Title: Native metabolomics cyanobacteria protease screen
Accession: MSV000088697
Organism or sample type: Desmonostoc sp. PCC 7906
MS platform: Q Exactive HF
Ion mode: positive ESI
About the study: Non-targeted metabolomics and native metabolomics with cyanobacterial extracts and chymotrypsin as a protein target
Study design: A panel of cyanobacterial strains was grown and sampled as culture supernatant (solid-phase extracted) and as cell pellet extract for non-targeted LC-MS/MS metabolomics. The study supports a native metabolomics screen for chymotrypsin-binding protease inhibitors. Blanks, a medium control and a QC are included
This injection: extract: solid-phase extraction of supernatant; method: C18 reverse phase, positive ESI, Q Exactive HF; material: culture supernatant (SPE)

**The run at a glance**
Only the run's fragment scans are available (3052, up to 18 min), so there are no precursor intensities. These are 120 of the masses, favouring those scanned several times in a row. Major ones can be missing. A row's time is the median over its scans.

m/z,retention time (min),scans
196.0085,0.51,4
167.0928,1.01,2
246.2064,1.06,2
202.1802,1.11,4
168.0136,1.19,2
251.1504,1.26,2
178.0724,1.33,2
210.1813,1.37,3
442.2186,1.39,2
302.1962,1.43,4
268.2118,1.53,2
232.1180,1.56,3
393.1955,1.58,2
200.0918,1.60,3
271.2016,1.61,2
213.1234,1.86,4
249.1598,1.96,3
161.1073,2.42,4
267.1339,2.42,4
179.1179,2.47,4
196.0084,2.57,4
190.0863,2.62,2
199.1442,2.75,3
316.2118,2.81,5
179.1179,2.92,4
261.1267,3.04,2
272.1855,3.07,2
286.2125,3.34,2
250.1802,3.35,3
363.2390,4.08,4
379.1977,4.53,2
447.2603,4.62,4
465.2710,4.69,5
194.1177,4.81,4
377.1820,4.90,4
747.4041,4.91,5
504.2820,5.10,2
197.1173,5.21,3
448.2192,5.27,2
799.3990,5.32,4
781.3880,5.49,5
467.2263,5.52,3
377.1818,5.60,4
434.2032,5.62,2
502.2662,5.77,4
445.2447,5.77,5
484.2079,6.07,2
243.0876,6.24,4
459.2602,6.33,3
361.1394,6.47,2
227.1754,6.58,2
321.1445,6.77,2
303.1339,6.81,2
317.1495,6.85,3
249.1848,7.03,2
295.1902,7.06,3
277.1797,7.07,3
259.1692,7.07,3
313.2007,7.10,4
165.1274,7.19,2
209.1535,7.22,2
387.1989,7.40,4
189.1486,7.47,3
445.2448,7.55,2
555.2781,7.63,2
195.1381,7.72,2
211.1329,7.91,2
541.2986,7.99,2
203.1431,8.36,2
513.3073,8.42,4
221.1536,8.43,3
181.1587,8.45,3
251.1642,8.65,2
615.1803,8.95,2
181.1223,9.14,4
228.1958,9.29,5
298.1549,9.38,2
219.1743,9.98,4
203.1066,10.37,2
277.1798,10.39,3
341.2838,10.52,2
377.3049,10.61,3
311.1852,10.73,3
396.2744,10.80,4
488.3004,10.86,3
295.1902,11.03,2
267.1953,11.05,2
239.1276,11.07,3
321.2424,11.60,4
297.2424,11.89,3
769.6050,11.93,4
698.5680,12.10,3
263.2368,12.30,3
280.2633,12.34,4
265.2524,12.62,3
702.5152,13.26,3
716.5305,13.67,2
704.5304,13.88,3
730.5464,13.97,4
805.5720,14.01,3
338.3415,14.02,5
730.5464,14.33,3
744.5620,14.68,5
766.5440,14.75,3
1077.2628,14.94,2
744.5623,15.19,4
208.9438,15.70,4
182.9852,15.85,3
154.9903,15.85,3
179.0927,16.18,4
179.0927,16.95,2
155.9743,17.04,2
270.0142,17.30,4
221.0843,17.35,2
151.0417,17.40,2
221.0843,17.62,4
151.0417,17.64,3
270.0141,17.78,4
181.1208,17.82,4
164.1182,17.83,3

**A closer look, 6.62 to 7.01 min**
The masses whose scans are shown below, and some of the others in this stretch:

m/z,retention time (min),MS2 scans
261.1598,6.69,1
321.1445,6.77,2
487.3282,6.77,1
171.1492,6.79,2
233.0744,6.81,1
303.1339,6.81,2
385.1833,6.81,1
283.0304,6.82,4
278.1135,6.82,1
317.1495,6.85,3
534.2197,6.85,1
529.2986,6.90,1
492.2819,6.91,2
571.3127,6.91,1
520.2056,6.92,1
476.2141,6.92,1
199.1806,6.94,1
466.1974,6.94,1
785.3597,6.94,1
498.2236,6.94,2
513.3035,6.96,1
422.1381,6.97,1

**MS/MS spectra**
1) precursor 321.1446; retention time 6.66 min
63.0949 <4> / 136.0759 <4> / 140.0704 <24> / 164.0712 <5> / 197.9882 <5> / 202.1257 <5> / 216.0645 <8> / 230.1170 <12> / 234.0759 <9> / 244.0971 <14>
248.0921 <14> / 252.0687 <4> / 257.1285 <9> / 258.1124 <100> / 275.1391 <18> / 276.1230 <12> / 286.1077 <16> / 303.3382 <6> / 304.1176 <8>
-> The ion is C16H21N2O5+. (p = 1.00)

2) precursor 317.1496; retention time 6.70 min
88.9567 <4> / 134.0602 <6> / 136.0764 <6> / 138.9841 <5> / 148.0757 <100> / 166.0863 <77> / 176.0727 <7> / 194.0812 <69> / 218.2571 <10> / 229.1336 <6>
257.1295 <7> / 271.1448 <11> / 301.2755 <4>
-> Fragments: 166.0863 C9H12NO2+, 148.0757 C9H10NO+. Likely formula C17H20N2O4 ([M+H]+, ion C17H21N2O4+). (p = 0.84).
Chance of each structure for C17H20N2O4 [M+H]+:
  0.13 Cc1c(C=O)[nH]c(Cc2[nH]c(C=O)c(C)c2CCC(=O)O)c1C (in silico)
  0.03 Cc1c(C=O)[nH]c(Cc2[nH]c(C=O)c(CCC(=O)O)c2C)c1C (in silico)
  0.84 none of these

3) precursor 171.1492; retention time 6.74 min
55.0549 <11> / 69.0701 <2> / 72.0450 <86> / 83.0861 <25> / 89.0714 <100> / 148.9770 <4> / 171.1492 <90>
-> Likely formula C9H18N2O ([M+H]+, ion C9H19N2O+). (p = 0.91).
Chance of each structure for C9H18N2O [M+H]+:
  0.28 3-Cyclohexyl-1,1-dimethylurea, CN(C)C(=O)NC1CCCCC1
  0.72 none of these

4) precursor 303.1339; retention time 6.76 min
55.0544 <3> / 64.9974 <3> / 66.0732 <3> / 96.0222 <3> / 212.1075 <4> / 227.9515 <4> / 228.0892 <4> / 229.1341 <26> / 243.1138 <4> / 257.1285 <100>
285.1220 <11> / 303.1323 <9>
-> Assigned product ions: 257.1285 C15H17N2O2+, 229.1341 C14H17N2O+. Likely formula C16H18N2O4 ([M+H]+, ion C16H19N2O4+). (p = 0.92).
Chance of each structure for C16H18N2O4 [M+H]+:
  0.10 C=CC1=C(C)C(=CC2=C(C)C(CCC(=O)O)C(=O)N2)NC1=O
  0.07 CCC1=C(C)C(=O)NC1=CC1=NC(=O)C(CCC(=O)O)=C1C (in silico)
  0.83 none of these

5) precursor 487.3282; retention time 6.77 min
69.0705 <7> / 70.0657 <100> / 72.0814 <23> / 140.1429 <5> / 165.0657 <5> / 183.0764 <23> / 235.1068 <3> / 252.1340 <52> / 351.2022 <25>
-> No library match. No confident formula. Small ions: 72.0814 C4H10N+, 70.0657 C4H8N+, 69.0705 C5H9+.

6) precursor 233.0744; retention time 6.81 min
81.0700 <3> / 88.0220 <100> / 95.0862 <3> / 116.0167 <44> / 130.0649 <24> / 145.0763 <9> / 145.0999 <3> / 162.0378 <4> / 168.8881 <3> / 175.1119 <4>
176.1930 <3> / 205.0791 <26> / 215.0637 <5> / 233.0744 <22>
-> Likely formula C12H12N2OS ([M+H]+, ion C12H13N2OS+). (p = 0.97).
Chance of each structure for C12H12N2OS [M+H]+:
  0.08 O=C1NCCSC1c1c[nH]c2ccccc12 (in silico)
  0.05 O=C1SCCNC1c1c[nH]c2ccccc12 (in silico)
  0.04 O=CN1CCSC1c1c[nH]c2ccccc12 (in silico)
  0.83 none of these

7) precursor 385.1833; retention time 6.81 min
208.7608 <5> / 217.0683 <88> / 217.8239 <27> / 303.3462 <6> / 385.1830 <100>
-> Tentative composition C17H30NaO8+. (p = 0.68)

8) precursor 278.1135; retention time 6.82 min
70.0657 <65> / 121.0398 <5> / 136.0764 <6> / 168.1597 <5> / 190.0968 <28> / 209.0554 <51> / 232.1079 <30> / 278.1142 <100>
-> Tentative composition C13H16N3O4+. (p = 0.51)

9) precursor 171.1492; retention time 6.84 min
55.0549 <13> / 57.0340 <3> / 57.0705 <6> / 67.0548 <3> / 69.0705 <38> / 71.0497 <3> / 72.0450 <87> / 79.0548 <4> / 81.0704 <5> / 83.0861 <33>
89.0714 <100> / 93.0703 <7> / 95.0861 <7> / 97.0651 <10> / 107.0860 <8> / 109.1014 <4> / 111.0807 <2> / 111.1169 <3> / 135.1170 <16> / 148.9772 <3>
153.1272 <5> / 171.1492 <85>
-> [M+H]+ of C9H18N2O; a weak lead is 3-Cyclohexyl-1,1-dimethylurea, CN(C)C(=O)NC1CCCCC1 or something close to it. (p = 0.56).
Chance of each structure for C9H18N2O [M+H]+:
  0.30 3-Cyclohexyl-1,1-dimethylurea, CN(C)C(=O)NC1CCCCC1
  0.70 none of these

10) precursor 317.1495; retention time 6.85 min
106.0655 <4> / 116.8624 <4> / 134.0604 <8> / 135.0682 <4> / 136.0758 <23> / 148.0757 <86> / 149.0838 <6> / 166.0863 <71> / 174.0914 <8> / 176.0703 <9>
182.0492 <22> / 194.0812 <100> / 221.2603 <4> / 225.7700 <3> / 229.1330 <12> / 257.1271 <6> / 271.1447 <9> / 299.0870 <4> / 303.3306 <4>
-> Likely formula C17H20N2O4 ([M+H]+, ion C17H21N2O4+). (p = 0.85).
Chance of each structure for C17H20N2O4 [M+H]+:
  0.13 Cc1c(C=O)[nH]c(Cc2[nH]c(C=O)c(C)c2CCC(=O)O)c1C (in silico)
  0.03 Cc1c(C=O)[nH]c(Cc2[nH]c(C=O)c(CCC(=O)O)c2C)c1C (in silico)
  0.84 none of these

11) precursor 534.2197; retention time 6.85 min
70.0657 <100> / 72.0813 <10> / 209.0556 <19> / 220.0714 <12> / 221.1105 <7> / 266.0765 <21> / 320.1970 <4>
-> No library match. No confident formula. Small ions: 72.0813 C4H10N+, 70.0657 C4H8N+.

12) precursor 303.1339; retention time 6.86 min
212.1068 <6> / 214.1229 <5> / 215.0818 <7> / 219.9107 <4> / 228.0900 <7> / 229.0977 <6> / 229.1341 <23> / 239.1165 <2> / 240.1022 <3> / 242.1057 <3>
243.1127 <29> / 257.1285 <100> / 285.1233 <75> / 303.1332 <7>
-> Likely formula C16H18N2O4 ([M+H]+, ion C16H19N2O4+). (p = 0.97).
Chance of each structure for C16H18N2O4 [M+H]+:
  0.22 C=CC1=C(C)C(=CC2=C(C)C(CCC(=O)O)C(=O)N2)NC1=O
  0.22 C=CC1=C(C)C(=O)NC1=CC1=C(C)C(CCC(=O)O)C(=O)N1
  0.56 none of these

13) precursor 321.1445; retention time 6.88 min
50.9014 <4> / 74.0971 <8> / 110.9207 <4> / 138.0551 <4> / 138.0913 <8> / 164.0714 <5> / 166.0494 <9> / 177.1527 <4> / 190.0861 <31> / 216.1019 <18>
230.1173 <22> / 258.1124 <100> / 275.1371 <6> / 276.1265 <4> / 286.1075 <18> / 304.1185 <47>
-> Fragments: 304.1185 C16H18NO5+, 258.1124 C15H16NO3+, 230.1173 C14H16NO2+, 190.0861 C11H12NO2+. The ion is C16H21N2O5+. (p = 1.00)

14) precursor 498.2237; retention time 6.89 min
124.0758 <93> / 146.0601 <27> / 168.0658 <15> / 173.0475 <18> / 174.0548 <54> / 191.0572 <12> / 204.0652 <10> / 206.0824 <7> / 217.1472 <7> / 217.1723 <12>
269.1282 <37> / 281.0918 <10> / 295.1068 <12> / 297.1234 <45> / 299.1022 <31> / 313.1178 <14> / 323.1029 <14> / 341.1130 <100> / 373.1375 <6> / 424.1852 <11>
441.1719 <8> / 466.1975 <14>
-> Fragment formulas: 341.1130 C18H17N2O5+, 297.1234 C17H17N2O3+, 269.1282 C16H17N2O2+, 174.0548 C10H8NO2+, 146.0601 C9H8NO+, 124.0758 C7H10NO+. Tentative composition C26H32N3O7+. (p = 0.70)

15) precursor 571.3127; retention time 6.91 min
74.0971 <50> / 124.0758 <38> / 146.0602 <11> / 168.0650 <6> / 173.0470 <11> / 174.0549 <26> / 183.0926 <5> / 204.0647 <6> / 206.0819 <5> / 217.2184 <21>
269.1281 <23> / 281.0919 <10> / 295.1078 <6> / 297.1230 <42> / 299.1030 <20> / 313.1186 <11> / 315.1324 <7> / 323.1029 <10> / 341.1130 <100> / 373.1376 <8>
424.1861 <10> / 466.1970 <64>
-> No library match. No confident formula. Small ions: 124.0758 C7H10NO+, 74.0971 C4H12N+.

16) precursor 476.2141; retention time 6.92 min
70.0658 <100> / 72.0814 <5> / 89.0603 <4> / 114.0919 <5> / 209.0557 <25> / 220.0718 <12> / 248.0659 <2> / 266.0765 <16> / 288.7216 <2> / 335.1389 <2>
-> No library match. No confident formula. Small ions: 72.0814 C4H10N+, 70.0658 C4H8N+.

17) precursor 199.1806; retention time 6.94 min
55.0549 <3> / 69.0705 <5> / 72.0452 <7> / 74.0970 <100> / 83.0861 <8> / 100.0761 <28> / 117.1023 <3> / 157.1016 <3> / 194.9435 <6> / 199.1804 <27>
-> Fragments: 100.0761 C5H10NO+, 83.0861 C6H11+, 74.0970 C4H12N+, 72.0452 C3H6NO+, 69.0705 C5H9+. Likely formula C11H22N2O ([M+H]+, ion C11H23N2O+). (p = 0.96). Likely class: Organic carbonic acids and derivatives.
Chance of each structure for C11H22N2O [M+H]+:
  0.20 3-cyclohexyl-1,1-diethylurea, CCN(CC)C(=O)NC1CCCCC1
  0.80 none of these

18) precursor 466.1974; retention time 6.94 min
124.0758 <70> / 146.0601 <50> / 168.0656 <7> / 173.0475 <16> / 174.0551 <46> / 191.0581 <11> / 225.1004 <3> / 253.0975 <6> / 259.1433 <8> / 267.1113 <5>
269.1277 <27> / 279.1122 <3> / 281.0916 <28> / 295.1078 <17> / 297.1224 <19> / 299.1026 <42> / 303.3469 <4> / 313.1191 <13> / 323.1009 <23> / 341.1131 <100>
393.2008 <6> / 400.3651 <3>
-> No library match. No confident formula. Small ions: 168.0656 C8H10NO3+, 146.0601 C9H8NO+, 124.0758 C7H10NO+.

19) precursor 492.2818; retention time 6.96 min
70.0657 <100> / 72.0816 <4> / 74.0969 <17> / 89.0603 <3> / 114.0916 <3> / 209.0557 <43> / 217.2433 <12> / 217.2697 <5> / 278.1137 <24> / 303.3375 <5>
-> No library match. No confident formula. Small ions: 74.0969 C4H12N+, 70.0657 C4H8N+.

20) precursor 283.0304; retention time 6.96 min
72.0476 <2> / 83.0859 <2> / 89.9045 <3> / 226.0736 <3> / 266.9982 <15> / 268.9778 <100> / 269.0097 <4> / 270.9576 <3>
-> Reads as inorganic or metal-containing ion. (p = 0.80)

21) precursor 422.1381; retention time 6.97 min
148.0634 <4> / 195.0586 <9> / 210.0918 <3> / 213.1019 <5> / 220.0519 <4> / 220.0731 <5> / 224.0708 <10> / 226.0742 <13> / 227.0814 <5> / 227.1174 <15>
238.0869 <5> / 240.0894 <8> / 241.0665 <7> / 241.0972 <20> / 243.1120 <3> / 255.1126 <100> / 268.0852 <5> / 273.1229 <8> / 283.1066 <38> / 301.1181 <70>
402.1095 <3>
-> Fragment formulas: 301.1181 C16H17N2O4+, 255.1126 C15H15N2O2+, 241.0972 C14H13N2O2+, 195.0586 C9H11N2OS+. Likely formula C19H23N3O6S ([M+H]+, ion C19H24N3O6S+). (p = 0.91) Likely class: Carboxylic acids and derivatives.

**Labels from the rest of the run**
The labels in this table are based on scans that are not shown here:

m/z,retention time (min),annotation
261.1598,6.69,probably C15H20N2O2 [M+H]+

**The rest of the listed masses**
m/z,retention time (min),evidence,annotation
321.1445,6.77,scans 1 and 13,C16H21N2O5+
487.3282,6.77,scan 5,unlabelled
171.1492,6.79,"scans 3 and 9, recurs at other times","tentatively 3-Cyclohexyl-1,1-dimethylurea or an isomer, C9H18N2O [M+H]+ (perhaps background, or a peak's tail)"
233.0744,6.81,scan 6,probably C12H12N2OS [M+H]+
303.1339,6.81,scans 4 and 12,probably C16H18N2O4 [M+H]+
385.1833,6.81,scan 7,tentatively C17H30NaO8+
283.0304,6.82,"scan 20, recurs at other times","probably an inorganic or metal-containing ion (perhaps background, or a peak's tail)"
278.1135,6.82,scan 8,tentatively C13H16N3O4+
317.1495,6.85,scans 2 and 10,probably C17H20N2O4 [M+H]+
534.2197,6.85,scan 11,unlabelled
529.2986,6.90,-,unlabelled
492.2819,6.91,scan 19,unlabelled
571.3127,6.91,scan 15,unlabelled
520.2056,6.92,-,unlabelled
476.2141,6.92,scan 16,unlabelled
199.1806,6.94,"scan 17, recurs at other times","probably C11H22N2O [M+H]+ (perhaps background, or a peak's tail)"
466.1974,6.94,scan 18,unlabelled
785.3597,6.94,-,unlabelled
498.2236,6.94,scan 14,tentatively C26H32N3O7+
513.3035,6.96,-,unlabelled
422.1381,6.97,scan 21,probably C19H23N3O6S [M+H]+